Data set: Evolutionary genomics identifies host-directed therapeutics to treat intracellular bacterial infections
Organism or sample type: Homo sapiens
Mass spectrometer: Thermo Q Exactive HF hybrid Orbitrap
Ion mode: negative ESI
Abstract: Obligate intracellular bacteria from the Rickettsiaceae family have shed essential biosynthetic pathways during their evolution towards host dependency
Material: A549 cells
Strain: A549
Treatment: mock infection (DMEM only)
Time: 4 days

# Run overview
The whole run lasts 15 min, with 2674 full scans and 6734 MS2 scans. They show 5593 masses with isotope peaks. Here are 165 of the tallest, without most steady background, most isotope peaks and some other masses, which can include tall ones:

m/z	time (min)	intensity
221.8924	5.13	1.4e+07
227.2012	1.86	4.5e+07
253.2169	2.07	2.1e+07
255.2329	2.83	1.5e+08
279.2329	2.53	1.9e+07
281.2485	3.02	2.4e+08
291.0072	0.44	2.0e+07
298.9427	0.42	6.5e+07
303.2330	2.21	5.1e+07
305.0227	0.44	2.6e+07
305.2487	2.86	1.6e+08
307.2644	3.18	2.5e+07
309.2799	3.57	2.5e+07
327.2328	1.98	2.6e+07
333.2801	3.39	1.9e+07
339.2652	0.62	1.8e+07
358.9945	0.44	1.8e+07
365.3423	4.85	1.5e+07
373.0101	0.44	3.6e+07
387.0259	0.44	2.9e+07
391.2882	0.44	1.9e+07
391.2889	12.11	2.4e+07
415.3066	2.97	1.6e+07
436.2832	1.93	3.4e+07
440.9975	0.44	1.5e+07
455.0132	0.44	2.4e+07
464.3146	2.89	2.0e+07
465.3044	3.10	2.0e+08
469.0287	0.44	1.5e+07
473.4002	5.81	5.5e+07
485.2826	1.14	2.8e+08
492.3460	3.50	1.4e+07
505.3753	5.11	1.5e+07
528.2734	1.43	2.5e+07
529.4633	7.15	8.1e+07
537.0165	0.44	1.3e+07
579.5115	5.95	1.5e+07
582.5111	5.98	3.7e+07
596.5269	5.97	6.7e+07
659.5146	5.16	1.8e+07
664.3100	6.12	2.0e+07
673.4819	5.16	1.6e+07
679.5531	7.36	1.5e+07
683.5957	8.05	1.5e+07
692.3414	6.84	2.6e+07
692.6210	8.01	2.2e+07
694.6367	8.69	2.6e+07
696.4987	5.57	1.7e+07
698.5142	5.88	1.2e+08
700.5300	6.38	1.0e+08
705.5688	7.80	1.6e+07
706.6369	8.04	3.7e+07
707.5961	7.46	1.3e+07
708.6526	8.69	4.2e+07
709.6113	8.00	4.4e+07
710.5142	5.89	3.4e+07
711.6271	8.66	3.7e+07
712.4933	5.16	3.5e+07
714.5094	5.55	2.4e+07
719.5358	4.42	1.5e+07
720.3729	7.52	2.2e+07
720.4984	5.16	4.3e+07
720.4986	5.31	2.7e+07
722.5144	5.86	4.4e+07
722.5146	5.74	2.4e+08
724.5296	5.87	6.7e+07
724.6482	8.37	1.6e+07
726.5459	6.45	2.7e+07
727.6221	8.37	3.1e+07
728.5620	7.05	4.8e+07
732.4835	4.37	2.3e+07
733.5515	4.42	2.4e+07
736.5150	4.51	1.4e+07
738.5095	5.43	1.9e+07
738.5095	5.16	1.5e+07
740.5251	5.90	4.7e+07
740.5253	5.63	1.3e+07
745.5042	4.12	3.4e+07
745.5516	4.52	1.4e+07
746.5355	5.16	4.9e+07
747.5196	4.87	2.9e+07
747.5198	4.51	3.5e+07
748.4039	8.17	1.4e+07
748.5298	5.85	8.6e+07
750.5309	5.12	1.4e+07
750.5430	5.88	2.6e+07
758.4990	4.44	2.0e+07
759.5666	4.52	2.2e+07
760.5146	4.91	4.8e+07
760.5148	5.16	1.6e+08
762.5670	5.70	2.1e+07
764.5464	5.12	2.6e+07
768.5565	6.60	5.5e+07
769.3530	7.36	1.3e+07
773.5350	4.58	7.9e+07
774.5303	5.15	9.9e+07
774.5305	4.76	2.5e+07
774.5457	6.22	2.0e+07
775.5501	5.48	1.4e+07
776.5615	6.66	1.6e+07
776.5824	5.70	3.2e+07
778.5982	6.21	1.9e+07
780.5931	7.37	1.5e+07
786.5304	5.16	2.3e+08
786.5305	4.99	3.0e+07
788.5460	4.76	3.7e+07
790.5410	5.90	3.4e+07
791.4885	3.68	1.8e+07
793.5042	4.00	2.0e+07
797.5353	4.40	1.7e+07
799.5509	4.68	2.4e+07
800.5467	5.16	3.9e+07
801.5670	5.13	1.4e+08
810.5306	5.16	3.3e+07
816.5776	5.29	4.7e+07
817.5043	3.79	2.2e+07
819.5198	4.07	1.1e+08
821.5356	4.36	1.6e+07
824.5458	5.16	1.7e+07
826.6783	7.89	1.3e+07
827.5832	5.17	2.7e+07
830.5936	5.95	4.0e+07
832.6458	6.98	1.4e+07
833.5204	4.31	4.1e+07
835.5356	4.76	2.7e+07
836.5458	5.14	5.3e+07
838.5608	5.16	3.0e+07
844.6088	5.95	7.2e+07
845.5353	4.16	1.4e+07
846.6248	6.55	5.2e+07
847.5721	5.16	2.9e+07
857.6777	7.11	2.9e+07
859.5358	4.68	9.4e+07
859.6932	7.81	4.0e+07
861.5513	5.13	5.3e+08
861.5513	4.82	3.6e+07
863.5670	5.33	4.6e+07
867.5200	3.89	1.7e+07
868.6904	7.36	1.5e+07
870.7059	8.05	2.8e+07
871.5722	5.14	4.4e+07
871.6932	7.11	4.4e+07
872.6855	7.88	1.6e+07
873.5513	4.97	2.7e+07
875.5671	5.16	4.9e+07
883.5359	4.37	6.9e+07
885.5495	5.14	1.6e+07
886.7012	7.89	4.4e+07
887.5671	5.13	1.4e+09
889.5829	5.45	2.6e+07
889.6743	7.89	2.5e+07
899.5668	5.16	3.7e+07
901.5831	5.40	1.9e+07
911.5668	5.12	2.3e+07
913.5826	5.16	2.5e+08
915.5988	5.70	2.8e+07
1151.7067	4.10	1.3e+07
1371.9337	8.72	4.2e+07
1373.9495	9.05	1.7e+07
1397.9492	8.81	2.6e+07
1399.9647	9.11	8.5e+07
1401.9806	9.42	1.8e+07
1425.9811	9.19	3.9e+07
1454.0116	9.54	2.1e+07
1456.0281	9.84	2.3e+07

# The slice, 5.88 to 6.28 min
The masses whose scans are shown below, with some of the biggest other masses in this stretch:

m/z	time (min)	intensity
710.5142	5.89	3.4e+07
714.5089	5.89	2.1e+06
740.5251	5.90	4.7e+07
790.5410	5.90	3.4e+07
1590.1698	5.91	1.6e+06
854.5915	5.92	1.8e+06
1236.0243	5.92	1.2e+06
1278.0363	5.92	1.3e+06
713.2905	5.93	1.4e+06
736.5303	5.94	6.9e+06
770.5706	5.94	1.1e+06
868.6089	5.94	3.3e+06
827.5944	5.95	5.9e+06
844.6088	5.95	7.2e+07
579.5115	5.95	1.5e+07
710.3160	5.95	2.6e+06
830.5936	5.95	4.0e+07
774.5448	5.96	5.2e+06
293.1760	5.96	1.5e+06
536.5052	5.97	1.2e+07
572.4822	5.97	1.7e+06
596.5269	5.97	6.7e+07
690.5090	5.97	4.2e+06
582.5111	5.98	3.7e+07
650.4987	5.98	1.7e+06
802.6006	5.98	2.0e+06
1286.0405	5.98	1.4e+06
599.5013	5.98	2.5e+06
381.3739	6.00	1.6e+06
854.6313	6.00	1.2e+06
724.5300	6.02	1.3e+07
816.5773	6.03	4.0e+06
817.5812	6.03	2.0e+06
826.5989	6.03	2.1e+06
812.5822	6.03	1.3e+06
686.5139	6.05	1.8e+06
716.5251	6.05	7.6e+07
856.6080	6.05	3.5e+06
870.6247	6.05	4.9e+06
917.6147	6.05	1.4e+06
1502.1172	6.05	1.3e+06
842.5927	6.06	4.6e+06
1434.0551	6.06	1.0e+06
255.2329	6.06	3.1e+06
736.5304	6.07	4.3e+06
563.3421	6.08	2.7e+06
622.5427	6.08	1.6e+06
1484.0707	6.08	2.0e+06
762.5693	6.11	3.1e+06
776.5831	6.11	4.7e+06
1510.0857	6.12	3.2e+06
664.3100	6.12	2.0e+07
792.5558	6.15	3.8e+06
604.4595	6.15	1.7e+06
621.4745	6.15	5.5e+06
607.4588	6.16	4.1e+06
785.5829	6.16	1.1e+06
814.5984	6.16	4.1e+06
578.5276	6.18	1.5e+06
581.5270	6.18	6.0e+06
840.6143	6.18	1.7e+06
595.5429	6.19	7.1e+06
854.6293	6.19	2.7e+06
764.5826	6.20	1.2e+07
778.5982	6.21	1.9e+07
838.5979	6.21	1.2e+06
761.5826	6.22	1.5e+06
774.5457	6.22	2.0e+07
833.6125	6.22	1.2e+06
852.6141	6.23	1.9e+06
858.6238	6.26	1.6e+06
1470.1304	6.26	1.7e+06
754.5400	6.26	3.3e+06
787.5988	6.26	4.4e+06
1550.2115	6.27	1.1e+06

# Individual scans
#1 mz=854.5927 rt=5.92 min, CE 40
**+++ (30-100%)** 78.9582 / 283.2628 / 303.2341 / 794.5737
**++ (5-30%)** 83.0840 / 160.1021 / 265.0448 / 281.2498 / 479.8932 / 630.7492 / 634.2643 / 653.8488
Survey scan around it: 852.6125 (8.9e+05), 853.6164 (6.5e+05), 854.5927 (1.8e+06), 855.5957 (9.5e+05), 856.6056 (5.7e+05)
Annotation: phosphatidylcholine; PC 18:0_20:4; C46H84NO8P; [M+HCOO]-. Double-bond positions are not determined.
Peaks:
78.9582 O3P-

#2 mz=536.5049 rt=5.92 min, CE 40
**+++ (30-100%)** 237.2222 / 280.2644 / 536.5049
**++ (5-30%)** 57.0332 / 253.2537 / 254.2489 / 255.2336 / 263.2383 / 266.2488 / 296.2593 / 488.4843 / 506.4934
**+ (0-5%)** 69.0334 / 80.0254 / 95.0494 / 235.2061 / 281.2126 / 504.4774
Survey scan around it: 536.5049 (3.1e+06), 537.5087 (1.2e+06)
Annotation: [M-H]- of Cer 34:1;O2, C34H67NO3; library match, given at the level the spectrum supports. Only the total of carbons and double bonds is known.
Peaks:
237.2222 C16H29O-
254.2489 C16H32NO-
255.2336 C16H31O2-
263.2383 C18H31O-
280.2644 C18H34NO-
296.2593 C18H34NO2-
488.4843 C33H62NO- (loss of CH4O2)
504.4774 C33H62NO2- (loss of CH4O)
506.4934 C33H64NO2- (loss of CH2O)
536.5049 C34H66NO3- (precursor)

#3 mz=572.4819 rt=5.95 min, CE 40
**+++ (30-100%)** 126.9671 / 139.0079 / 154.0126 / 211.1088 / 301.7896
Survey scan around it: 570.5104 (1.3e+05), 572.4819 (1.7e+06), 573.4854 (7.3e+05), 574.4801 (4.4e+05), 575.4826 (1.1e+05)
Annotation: Appears at about the same time as scan 2, and together they fit one molecule, C34H67NO3, as [M-H]- there and [M+Cl]- here. That would make the ion C34H67ClNO3-.

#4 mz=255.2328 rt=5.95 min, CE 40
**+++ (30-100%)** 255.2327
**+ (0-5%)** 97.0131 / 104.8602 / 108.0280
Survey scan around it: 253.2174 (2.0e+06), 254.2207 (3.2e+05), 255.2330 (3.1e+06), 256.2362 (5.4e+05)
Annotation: Best ion formula, uncertain: C16H31O2-. A better scan would help confirm this.

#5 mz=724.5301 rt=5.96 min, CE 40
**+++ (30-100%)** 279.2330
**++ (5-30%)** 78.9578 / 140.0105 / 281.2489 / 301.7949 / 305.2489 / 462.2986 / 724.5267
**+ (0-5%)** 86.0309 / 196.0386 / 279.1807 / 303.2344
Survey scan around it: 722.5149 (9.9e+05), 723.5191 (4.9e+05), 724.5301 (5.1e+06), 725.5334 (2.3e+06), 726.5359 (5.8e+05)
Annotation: Likely formula C41H76NO7P ([M-H]-, ion C41H75NO7P-). (p = 0.96). Likely class: Glycerophospholipids.
Peaks:
279.2330 C18H31O2-
281.2489 C18H33O2-
305.2489 C20H33O2-
462.2986 C23H45NO6P-
724.5267 C41H75NO7P- (precursor)

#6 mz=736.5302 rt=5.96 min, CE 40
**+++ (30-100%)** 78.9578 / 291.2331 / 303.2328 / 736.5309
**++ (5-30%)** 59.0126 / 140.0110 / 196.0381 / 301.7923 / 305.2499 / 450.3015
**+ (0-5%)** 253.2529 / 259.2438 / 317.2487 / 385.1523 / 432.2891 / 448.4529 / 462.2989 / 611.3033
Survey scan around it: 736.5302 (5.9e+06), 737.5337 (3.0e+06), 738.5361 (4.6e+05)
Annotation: Best ion formula, uncertain: C42H75NO7P-.
Peaks:
140.0110 C2H7NO4P-
196.0381 C5H11NO5P-
259.2438 C19H31-
291.2331 C19H31O2-
303.2328 C20H31O2-
317.2487 C21H33O2-
432.2891 C22H43NO5P-
462.2989 C23H45NO6P-
736.5309 C42H75NO7P- (precursor)

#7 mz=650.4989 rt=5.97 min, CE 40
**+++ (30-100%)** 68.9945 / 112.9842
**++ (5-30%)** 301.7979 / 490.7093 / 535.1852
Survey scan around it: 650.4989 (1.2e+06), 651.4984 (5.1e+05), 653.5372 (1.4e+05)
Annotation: Appears at about the same time as scan 2, and together they fit one molecule, C34H67NO3, as [M-H]- there and [M+CF3COO]- here. From this scan alone: Ion formula C36H69NNaO7-; adduct and structure open. This ion alone may not settle the call.

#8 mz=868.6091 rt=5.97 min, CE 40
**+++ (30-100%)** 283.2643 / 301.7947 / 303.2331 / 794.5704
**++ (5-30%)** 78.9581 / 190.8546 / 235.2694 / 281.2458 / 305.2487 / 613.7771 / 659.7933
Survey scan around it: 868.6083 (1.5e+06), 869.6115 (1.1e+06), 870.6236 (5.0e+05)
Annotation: Comes out with scan 1, and together they fit one molecule, C46H84NO8P, as [M+HCOO]- there and [M+CH3COO]- here. PC 18:0_20:4, C46H84NO8P, [M+CH3COO]-; phosphatidylcholine by its class-specific fragments. Chain lengths come from the fragments; sn-positions and double-bond positions are open.
Peaks:
78.9581 O3P-
283.2643 C18H35O2-
303.2331 C20H31O2-
305.2487 C20H33O2-
794.5704 C45H81NO8P- (loss of C3H6O2)

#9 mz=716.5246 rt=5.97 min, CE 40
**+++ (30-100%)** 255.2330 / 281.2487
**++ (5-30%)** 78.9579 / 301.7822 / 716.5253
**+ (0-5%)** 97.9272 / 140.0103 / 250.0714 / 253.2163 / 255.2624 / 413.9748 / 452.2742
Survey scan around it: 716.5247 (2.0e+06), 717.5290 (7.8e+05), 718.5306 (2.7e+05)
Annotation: phosphatidylethanolamine; PE 16:0_18:1; C39H76NO8P; [M-H]-.
Peaks:
255.2330 C16H31O2-
281.2487 C18H33O2-
716.5253 C39H75NO8P- (precursor)

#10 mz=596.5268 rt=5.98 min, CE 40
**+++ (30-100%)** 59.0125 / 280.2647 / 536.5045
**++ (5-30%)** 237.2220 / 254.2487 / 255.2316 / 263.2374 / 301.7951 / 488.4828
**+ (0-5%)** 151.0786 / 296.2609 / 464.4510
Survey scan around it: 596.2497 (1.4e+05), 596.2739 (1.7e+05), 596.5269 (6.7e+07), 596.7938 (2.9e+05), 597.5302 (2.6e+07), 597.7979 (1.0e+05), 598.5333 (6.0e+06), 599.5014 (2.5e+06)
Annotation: Elutes with scan 2, and the two masses fit one molecule, C34H67NO3, as [M-H]- there and [M+CH3COO]- here. The ion is then C36H70NO5-.
Peaks:
237.2220 C16H29O-
254.2487 C16H32NO-
263.2374 C18H31O-
280.2647 C18H34NO-
488.4828 C33H62NO-
536.5045 C34H66NO3- (loss of C2H4O2)

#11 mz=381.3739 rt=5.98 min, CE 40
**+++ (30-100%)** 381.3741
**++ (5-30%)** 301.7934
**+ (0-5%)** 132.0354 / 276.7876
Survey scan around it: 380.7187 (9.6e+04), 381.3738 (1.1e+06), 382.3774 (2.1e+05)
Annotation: Best ion formula, uncertain: C25H49O2-. A better scan would help confirm this.

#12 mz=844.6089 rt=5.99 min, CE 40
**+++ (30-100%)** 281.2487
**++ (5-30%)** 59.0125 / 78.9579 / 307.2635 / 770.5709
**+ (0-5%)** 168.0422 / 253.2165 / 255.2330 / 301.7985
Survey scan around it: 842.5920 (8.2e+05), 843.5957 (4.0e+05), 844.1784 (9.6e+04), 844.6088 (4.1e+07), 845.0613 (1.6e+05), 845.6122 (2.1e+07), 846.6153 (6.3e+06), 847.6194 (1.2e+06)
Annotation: Lipid: PC 18:1_18:1 (C44H84NO8P, [M+CH3COO]-).
Peaks:
255.2330 C16H31O2-
281.2487 C18H33O2-
307.2635 C20H35O2-
770.5709 C43H81NO8P- (loss of C3H6O2)

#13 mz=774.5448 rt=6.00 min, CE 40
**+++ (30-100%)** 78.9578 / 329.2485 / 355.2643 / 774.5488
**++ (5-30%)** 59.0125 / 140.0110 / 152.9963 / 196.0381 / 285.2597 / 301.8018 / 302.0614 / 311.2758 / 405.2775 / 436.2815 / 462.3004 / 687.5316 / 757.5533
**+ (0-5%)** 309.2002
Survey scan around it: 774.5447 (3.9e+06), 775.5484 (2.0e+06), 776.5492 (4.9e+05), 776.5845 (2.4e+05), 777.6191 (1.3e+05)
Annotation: Likely formula C45H78NO7P ([M-H]-, ion C45H77NO7P-). (p = 0.95).
Peaks:
140.0110 C2H7NO4P-
152.9963 C3H6O5P-
196.0381 C5H11NO5P-
329.2485 C22H33O2-
355.2643 C24H35O2-
405.2775 C21H42O5P-
774.5488 C45H77NO7P- (precursor)

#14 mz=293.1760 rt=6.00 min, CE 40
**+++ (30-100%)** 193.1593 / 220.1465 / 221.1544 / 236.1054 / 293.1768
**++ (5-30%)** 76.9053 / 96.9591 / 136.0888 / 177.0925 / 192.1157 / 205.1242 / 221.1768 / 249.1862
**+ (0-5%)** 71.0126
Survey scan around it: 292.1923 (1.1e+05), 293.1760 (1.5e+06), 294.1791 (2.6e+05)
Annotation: Formula only (level 4): ion C17H25O4-; adduct uncertain.
Peaks:
136.0888 C9H12O-•
177.0925 C11H13O2-
192.1157 C12H16O2-•
193.1593 C13H21O-
220.1465 C14H20O2-•
221.1544 C14H21O2- (loss of C3H4O2)
236.1054 C13H16O4-•
249.1862 C16H25O2- (loss of CO2)
293.1768 C17H25O4- (precursor)

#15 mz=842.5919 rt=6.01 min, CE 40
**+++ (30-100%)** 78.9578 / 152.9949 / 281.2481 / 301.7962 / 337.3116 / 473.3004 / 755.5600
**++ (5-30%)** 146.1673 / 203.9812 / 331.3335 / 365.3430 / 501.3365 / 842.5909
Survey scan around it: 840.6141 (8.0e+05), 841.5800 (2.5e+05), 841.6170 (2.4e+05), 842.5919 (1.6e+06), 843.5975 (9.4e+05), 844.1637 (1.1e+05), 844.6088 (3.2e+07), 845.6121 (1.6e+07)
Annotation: Fragments are those of a phosphatidylserine. Mass fits PS 18:1_22:1, C46H86NO10P, as [M-H]-. Chain lengths come from the fragments; sn-positions and double-bond positions are open.
Peaks:
152.9949 C3H6O5P-
281.2481 C18H33O2-
337.3116 C22H41O2-
365.3430 C24H45O2-
755.5600 C43H80O8P- (loss of C3H5NO2)
842.5909 C46H85NO10P- (precursor)

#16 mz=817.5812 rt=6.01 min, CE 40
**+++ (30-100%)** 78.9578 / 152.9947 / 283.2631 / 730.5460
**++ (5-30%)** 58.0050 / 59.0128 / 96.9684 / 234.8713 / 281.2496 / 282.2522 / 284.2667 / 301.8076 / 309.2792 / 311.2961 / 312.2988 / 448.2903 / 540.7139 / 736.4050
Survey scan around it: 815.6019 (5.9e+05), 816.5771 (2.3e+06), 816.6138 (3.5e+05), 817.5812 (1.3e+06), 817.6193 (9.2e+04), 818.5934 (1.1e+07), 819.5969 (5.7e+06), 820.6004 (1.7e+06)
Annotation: Ion formula C44H83NO10P-; adduct and structure open. The selected precursor is its M+1 isotope peak.

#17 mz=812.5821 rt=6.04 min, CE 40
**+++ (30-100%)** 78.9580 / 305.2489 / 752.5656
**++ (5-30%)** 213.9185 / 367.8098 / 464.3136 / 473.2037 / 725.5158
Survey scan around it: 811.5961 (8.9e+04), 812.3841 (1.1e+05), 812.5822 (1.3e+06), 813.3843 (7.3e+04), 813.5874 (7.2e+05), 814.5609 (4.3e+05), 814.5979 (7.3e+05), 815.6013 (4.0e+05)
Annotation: Likely formula C44H82NO7P ([M+HCOO]-, ion C45H83NO9P-). (p = 0.94). Likely class: Glycerophospholipids.
Peaks:
78.9580 O3P-
305.2489 C20H33O2-
464.3136 C23H47NO6P-
725.5158 C44H72NO5P-•

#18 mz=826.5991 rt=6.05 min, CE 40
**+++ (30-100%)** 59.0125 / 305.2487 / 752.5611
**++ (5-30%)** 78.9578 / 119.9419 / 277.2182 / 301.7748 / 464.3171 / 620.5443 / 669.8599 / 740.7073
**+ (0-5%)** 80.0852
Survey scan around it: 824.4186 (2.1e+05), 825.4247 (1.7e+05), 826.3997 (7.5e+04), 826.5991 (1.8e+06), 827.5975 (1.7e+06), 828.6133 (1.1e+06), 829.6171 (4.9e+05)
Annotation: Appears at about the same time as scan 17, and together they fit one molecule, C44H82NO7P, as [M+HCOO]- there and [M+CH3COO]- here. Probably PC O-36:4, C44H82NO7P, as [M+CH3COO]-. (p = 0.79).
Peaks:
305.2487 C20H33O2-
752.5611 C43H79NO7P- (loss of C3H6O2)

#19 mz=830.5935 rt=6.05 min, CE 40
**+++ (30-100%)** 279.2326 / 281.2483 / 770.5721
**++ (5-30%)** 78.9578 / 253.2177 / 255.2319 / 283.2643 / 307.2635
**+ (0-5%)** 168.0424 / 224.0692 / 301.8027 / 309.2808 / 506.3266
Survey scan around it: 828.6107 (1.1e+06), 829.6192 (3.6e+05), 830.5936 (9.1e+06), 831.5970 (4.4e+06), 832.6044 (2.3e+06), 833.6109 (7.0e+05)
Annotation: Comes out with scan 12, and the two masses fit one molecule, C44H84NO8P, as [M+CH3COO]- there and [M+HCOO]- here. The fragments point to phosphatidylcholine: PC 18:1_18:1, C44H84NO8P, [M+HCOO]-.
Peaks:
168.0424 C4H11NO4P-
253.2177 C16H29O2-
255.2319 C16H31O2-
279.2326 C18H31O2-
281.2483 C18H33O2-
283.2643 C18H35O2-
307.2635 C20H35O2-

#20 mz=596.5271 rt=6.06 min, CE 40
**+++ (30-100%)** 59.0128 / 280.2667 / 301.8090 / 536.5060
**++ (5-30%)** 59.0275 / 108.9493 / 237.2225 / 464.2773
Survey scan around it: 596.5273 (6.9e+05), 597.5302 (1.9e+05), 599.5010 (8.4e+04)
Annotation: Elutes with scan 2, and together they fit one molecule, C34H67NO3, as [M-H]- there and [M+CH3COO]- here. That would make the ion C36H70NO5-.

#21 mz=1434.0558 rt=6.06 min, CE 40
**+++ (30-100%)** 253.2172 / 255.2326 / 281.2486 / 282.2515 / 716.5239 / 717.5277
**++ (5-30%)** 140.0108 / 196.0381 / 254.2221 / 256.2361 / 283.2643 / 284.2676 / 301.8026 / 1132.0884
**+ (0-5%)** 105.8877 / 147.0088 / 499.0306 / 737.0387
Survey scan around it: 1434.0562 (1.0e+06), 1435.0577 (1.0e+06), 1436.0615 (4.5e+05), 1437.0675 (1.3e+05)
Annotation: Comes out with scan 9, and together they fit one molecule, C39H76NO8P, as [M-H]- there and [2M-H]- here. The ion is then C78H151N2O16P2-.

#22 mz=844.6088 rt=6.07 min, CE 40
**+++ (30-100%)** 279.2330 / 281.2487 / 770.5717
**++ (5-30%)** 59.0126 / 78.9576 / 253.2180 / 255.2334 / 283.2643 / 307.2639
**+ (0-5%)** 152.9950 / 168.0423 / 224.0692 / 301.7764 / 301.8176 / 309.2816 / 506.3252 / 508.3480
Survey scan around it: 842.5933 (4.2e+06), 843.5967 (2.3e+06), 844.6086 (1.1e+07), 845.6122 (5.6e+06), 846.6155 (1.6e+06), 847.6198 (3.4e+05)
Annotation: [M+CH3COO]- of PC 18:1_18:1, C44H84NO8P (rule-based lipid annotation).
Peaks:
168.0423 C4H11NO4P-
253.2180 C16H29O2-
255.2334 C16H31O2-
279.2330 C18H31O2-
281.2487 C18H33O2-
283.2643 C18H35O2-
307.2639 C20H35O2-
770.5717 C43H81NO8P- (loss of C3H6O2)

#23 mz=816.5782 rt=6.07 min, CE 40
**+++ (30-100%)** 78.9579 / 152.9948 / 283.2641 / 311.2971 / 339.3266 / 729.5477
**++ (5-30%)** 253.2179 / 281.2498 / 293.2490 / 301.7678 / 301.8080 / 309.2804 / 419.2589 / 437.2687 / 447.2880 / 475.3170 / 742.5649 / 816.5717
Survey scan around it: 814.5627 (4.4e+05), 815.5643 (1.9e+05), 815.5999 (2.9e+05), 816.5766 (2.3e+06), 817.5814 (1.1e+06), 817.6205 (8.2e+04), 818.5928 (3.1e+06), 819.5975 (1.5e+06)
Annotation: Ion formula C44H83NO10P-; adduct and structure open.

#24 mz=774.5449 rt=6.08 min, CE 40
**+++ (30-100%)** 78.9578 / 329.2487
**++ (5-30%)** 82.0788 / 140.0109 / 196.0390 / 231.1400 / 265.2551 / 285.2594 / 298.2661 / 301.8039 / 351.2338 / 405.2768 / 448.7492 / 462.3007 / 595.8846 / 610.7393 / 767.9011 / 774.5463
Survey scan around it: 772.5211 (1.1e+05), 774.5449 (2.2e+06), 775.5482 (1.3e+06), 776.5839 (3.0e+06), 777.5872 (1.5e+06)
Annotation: [M-H]- of PE O-40:7, C45H78NO7P. (p = 0.95).
Peaks:
140.0109 C2H7NO4P-
285.2594 C21H33-
329.2487 C22H33O2-
405.2768 C21H42O5P-
774.5463 C45H77NO7P- (precursor)

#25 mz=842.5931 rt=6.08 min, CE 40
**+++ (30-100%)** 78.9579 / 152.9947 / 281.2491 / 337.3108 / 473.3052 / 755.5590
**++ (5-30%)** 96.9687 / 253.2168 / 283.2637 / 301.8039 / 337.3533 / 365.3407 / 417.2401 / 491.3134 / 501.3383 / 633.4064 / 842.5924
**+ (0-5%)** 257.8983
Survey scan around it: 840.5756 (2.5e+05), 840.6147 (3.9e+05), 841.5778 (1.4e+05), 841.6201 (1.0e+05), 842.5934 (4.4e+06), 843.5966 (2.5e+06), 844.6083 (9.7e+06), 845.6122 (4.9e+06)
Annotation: Level 3: PS 18:1_22:1 | C46H86NO10P | [M-H]-. Double-bond positions are not determined.
Peaks:
96.9687 H2O4P-
152.9947 C3H6O5P-
253.2168 C16H29O2-
281.2491 C18H33O2-
283.2637 C18H35O2-
337.3108 C22H41O2-
417.2401 C21H38O6P-
491.3134 C25H48O7P-
755.5590 C43H80O8P- (loss of C3H5NO2)
842.5924 C46H85NO10P- (precursor)

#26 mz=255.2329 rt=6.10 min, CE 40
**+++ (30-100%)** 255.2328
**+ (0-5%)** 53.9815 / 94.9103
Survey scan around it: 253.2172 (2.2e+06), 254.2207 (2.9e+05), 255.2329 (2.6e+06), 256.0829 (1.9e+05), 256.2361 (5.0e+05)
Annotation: Best ion formula, uncertain: C16H31O2-. A better scan would help confirm this.

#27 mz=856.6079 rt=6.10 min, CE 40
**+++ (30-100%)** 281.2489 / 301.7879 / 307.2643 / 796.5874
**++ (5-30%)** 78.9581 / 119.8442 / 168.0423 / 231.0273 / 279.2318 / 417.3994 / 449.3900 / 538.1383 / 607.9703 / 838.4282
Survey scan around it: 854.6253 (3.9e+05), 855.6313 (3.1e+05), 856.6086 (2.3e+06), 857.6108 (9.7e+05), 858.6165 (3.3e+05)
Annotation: Level 3: PC 18:1_20:2 | C46H86NO8P | [M+HCOO]-.
Peaks:
78.9581 O3P-
168.0423 C4H11NO4P-
231.0273 C5H12O8P-
279.2318 C18H31O2-
281.2489 C18H33O2-
307.2643 C20H35O2-
796.5874 C45H83NO8P- (loss of C2H4O2)

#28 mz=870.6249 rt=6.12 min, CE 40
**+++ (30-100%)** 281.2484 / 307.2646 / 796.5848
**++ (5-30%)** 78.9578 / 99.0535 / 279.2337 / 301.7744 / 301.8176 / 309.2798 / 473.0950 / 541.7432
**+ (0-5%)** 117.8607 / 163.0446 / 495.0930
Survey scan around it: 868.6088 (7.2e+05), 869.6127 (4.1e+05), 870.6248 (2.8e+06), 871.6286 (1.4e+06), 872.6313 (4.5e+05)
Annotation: Appears at about the same time as scan 27, and together they fit one molecule, C46H86NO8P, as [M+HCOO]- there and [M+CH3COO]- here. Fragments are those of a phosphatidylcholine. Mass fits PC 18:1_20:2, C46H86NO8P, as [M+CH3COO]-.
Peaks:
281.2484 C18H33O2-
307.2646 C20H35O2-
309.2798 C20H37O2-
796.5848 C45H83NO8P- (loss of C3H6O2)

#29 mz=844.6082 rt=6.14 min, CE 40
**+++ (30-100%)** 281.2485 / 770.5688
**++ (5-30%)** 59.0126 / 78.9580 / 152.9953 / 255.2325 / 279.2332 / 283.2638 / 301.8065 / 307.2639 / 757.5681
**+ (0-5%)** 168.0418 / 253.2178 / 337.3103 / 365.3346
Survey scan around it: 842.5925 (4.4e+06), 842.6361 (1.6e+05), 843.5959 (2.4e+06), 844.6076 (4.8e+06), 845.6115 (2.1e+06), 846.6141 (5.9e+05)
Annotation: phosphatidylcholine; PC 18:1_18:1; C44H84NO8P; [M+CH3COO]-.
Peaks:
78.9580 O3P-
152.9953 C3H6O5P-
253.2178 C16H29O2-
255.2325 C16H31O2-
279.2332 C18H31O2-
281.2485 C18H33O2-
283.2638 C18H35O2-
307.2639 C20H35O2-
770.5688 C43H81NO8P- (loss of C3H6O2)

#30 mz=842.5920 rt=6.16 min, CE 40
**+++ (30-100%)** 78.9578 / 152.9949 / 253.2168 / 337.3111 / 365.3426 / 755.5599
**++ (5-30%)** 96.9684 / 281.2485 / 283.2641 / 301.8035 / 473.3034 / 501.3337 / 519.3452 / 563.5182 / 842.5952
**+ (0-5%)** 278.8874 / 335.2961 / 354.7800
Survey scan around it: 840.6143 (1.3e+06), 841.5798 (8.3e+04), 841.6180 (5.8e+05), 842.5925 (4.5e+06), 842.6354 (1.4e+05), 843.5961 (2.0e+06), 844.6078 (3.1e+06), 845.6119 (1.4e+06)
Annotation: phosphatidylserine; PS 40:2; C46H86NO10P; [M-H]-. Only the total of carbons and double bonds is known.
Peaks:
152.9949 C3H6O5P-
253.2168 C16H29O2-
281.2485 C18H33O2-
283.2641 C18H35O2-
335.2961 C22H39O2-
337.3111 C22H41O2-
365.3426 C24H45O2-
473.3034 C25H46O6P-
501.3337 C27H50O6P-
519.3452 C27H52O7P-
755.5599 C43H80O8P- (loss of C3H5NO2)
842.5952 C46H85NO10P- (precursor)

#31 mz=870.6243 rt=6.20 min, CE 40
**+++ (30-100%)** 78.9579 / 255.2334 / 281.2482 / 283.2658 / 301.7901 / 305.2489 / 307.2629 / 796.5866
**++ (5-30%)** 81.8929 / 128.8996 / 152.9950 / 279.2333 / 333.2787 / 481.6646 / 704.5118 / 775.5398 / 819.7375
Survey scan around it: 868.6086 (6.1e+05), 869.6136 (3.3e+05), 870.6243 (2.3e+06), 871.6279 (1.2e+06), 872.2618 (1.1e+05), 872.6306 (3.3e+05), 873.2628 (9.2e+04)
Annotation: Elutes with scan 27, and the two masses fit one molecule, C46H86NO8P, as [M+HCOO]- there and [M+CH3COO]- here. Lipid: PC 38:3 (C46H86NO8P, [M+CH3COO]-). Sum composition; the individual chains are not resolved.
Peaks:
152.9950 C3H6O5P-
255.2334 C16H31O2-
279.2333 C18H31O2-
281.2482 C18H33O2-
305.2489 C20H33O2-
333.2787 C22H37O2-
796.5866 C45H83NO8P- (loss of C3H6O2)

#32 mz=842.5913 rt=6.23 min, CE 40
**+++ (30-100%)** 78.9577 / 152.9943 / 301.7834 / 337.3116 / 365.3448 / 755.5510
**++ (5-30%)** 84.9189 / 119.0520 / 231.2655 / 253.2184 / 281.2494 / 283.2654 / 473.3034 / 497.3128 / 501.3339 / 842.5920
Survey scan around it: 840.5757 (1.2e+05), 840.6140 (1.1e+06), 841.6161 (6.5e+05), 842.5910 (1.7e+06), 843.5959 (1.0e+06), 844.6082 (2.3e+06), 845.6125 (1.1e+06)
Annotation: Best ion formula, uncertain: C46H85NO10P-. A better scan would help confirm this.

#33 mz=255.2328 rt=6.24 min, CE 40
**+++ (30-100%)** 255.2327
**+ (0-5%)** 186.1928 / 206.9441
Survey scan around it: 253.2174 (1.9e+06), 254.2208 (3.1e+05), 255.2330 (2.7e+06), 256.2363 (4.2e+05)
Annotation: Best ion formula, uncertain: C16H31O2-. A better scan would help confirm this.

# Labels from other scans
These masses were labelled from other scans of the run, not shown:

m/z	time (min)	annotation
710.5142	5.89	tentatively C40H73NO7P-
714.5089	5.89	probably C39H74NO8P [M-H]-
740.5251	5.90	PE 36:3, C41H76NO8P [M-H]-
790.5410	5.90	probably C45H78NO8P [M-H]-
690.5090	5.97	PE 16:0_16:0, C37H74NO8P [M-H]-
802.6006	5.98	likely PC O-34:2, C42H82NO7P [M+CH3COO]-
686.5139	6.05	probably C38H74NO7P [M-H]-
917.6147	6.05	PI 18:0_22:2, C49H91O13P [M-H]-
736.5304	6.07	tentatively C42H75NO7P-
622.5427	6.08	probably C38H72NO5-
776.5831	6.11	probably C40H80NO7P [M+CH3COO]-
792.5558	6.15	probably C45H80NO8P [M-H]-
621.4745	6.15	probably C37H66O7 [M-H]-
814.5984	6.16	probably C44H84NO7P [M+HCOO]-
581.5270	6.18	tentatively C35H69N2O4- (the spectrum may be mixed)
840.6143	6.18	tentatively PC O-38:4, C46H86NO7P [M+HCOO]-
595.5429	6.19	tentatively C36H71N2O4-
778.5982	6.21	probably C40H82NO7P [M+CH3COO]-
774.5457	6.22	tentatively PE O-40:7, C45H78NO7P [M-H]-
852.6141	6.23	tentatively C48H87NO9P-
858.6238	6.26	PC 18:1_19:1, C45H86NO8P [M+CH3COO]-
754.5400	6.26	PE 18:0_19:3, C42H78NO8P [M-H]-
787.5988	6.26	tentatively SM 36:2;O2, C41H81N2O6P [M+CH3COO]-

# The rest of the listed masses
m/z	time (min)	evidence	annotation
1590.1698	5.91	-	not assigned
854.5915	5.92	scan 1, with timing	probably [M+HCOO]- of the molecule that gives 868.6089 (PC 18:0_20:4)
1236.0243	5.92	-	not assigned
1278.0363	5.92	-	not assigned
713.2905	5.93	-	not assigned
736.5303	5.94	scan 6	tentatively C42H75NO7P-
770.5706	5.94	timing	probably an in-source fragment of the molecule that gives 844.6088 (PC 18:1_18:1)
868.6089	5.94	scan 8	PC 18:0_20:4, C46H84NO8P [M+CH3COO]-
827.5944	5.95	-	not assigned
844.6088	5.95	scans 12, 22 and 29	PC 18:1_18:1, C44H84NO8P [M+CH3COO]-
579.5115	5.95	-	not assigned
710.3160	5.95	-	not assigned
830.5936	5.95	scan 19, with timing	probably [M+HCOO]- of the molecule that gives 844.6088 (PC 18:1_18:1)
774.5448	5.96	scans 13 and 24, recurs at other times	PE O-40:7, C45H78NO7P [M-H]- (perhaps background, or a peak's tail)
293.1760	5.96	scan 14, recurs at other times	C17H25O4- (perhaps background, or a peak's tail)
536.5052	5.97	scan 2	putatively Cer 34:1;O2, C34H67NO3 [M-H]-
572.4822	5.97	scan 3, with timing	probably [M+Cl]- of the molecule that gives 536.5052 (putatively Cer 34:1;O2)
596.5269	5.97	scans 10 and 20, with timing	probably [M+CH3COO]- of the molecule that gives 536.5052 (putatively Cer 34:1;O2)
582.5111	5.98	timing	probably [M+HCOO]- of the molecule that gives 536.5052 (putatively Cer 34:1;O2)
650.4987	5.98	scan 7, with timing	probably C36H69NNaO7-, though it may just be [M+CF3COO]- of the molecule that gives 536.5052 (putatively Cer 34:1;O2)
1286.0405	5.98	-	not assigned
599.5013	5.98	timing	probably [M+NO3]- of the molecule that gives 536.5052 (putatively Cer 34:1;O2)
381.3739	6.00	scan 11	tentatively C25H49O2-
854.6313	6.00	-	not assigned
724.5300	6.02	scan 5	probably C41H76NO7P [M-H]-
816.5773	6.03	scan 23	probably C44H83NO10P-
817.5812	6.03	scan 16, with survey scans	probably an isotope peak of 816.5773
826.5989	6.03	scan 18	likely PC O-36:4, C44H82NO7P [M+CH3COO]-
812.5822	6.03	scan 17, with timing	probably [M+HCOO]- of the molecule that gives 826.5989 (likely PC O-36:4)
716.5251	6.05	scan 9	PE 16:0_18:1, C39H76NO8P [M-H]-
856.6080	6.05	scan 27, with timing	probably [M+HCOO]- of the molecule that gives 870.6247 (PC 18:1_20:2)
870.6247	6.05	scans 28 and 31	PC 18:1_20:2, C46H86NO8P [M+CH3COO]-
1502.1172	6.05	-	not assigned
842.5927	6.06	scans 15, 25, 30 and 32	PS 18:1_22:1, C46H86NO10P [M-H]-
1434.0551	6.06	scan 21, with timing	probably [2M-H]- of the molecule that gives 716.5251 (PE 16:0_18:1)
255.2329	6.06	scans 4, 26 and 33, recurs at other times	tentatively C16H31O2- (perhaps background, or a peak's tail)
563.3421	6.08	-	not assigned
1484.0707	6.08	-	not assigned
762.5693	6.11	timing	probably [M+HCOO]- of the molecule that gives 776.5831 (C40H80NO7P)
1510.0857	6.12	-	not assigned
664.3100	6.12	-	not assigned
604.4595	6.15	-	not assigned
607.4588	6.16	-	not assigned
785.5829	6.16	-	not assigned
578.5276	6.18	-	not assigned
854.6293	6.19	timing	probably [M+CH3COO]- of the molecule that gives 840.6143 (tentatively PC O-38:4)
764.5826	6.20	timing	probably [M+HCOO]- of the molecule that gives 778.5982 (C40H82NO7P)
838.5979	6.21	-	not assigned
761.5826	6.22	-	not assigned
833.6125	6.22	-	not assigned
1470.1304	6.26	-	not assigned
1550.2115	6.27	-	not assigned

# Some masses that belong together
- At 5.94 min, 2 masses probably come from one molecule, PC 18:0_20:4 (C46H84NO8P): 868.6089 [M+CH3COO]- and 854.5915 [M+HCOO]-.
- At 5.95 min, 3 masses probably come from one molecule, PC 18:1_18:1 (C44H84NO8P): 844.6088 [M+CH3COO]-, 830.5936 [M+HCOO]- and 770.5706 fragment.
- At 5.97 min, 5 masses probably come from one molecule, putatively Cer 34:1;O2 (C34H67NO3): 536.5052 [M-H]-, 582.5111 [M+HCOO]-, 596.5269 [M+CH3COO]-, 572.4822 [M+Cl]- and 599.5013 [M+NO3]-.
- At 6.03 min, 2 masses probably come from one molecule, likely PC O-36:4 (C44H82NO7P): 826.5989 [M+CH3COO]- and 812.5822 [M+HCOO]-.
- At 6.05 min, 2 masses probably come from one molecule, PE 16:0_18:1 (C39H76NO8P): 716.5251 [M-H]- and 1434.0551 [2M-H]-.
- At 6.05 min, 2 masses probably come from one molecule, PC 18:1_20:2 (C46H86NO8P): 870.6247 [M+CH3COO]- and 856.6080 [M+HCOO]-.
- At 6.11 min, 2 masses probably come from one molecule, C40H80NO7P: 776.5831 [M+CH3COO]- and 762.5693 [M+HCOO]-.
- At 6.18 min, 2 masses probably come from one molecule, tentatively PC O-38:4 (C46H86NO7P): 840.6143 [M+HCOO]- and 854.6293 [M+CH3COO]-.
- At 6.21 min, 2 masses probably come from one molecule, C40H82NO7P: 778.5982 [M+CH3COO]- and 764.5826 [M+HCOO]-.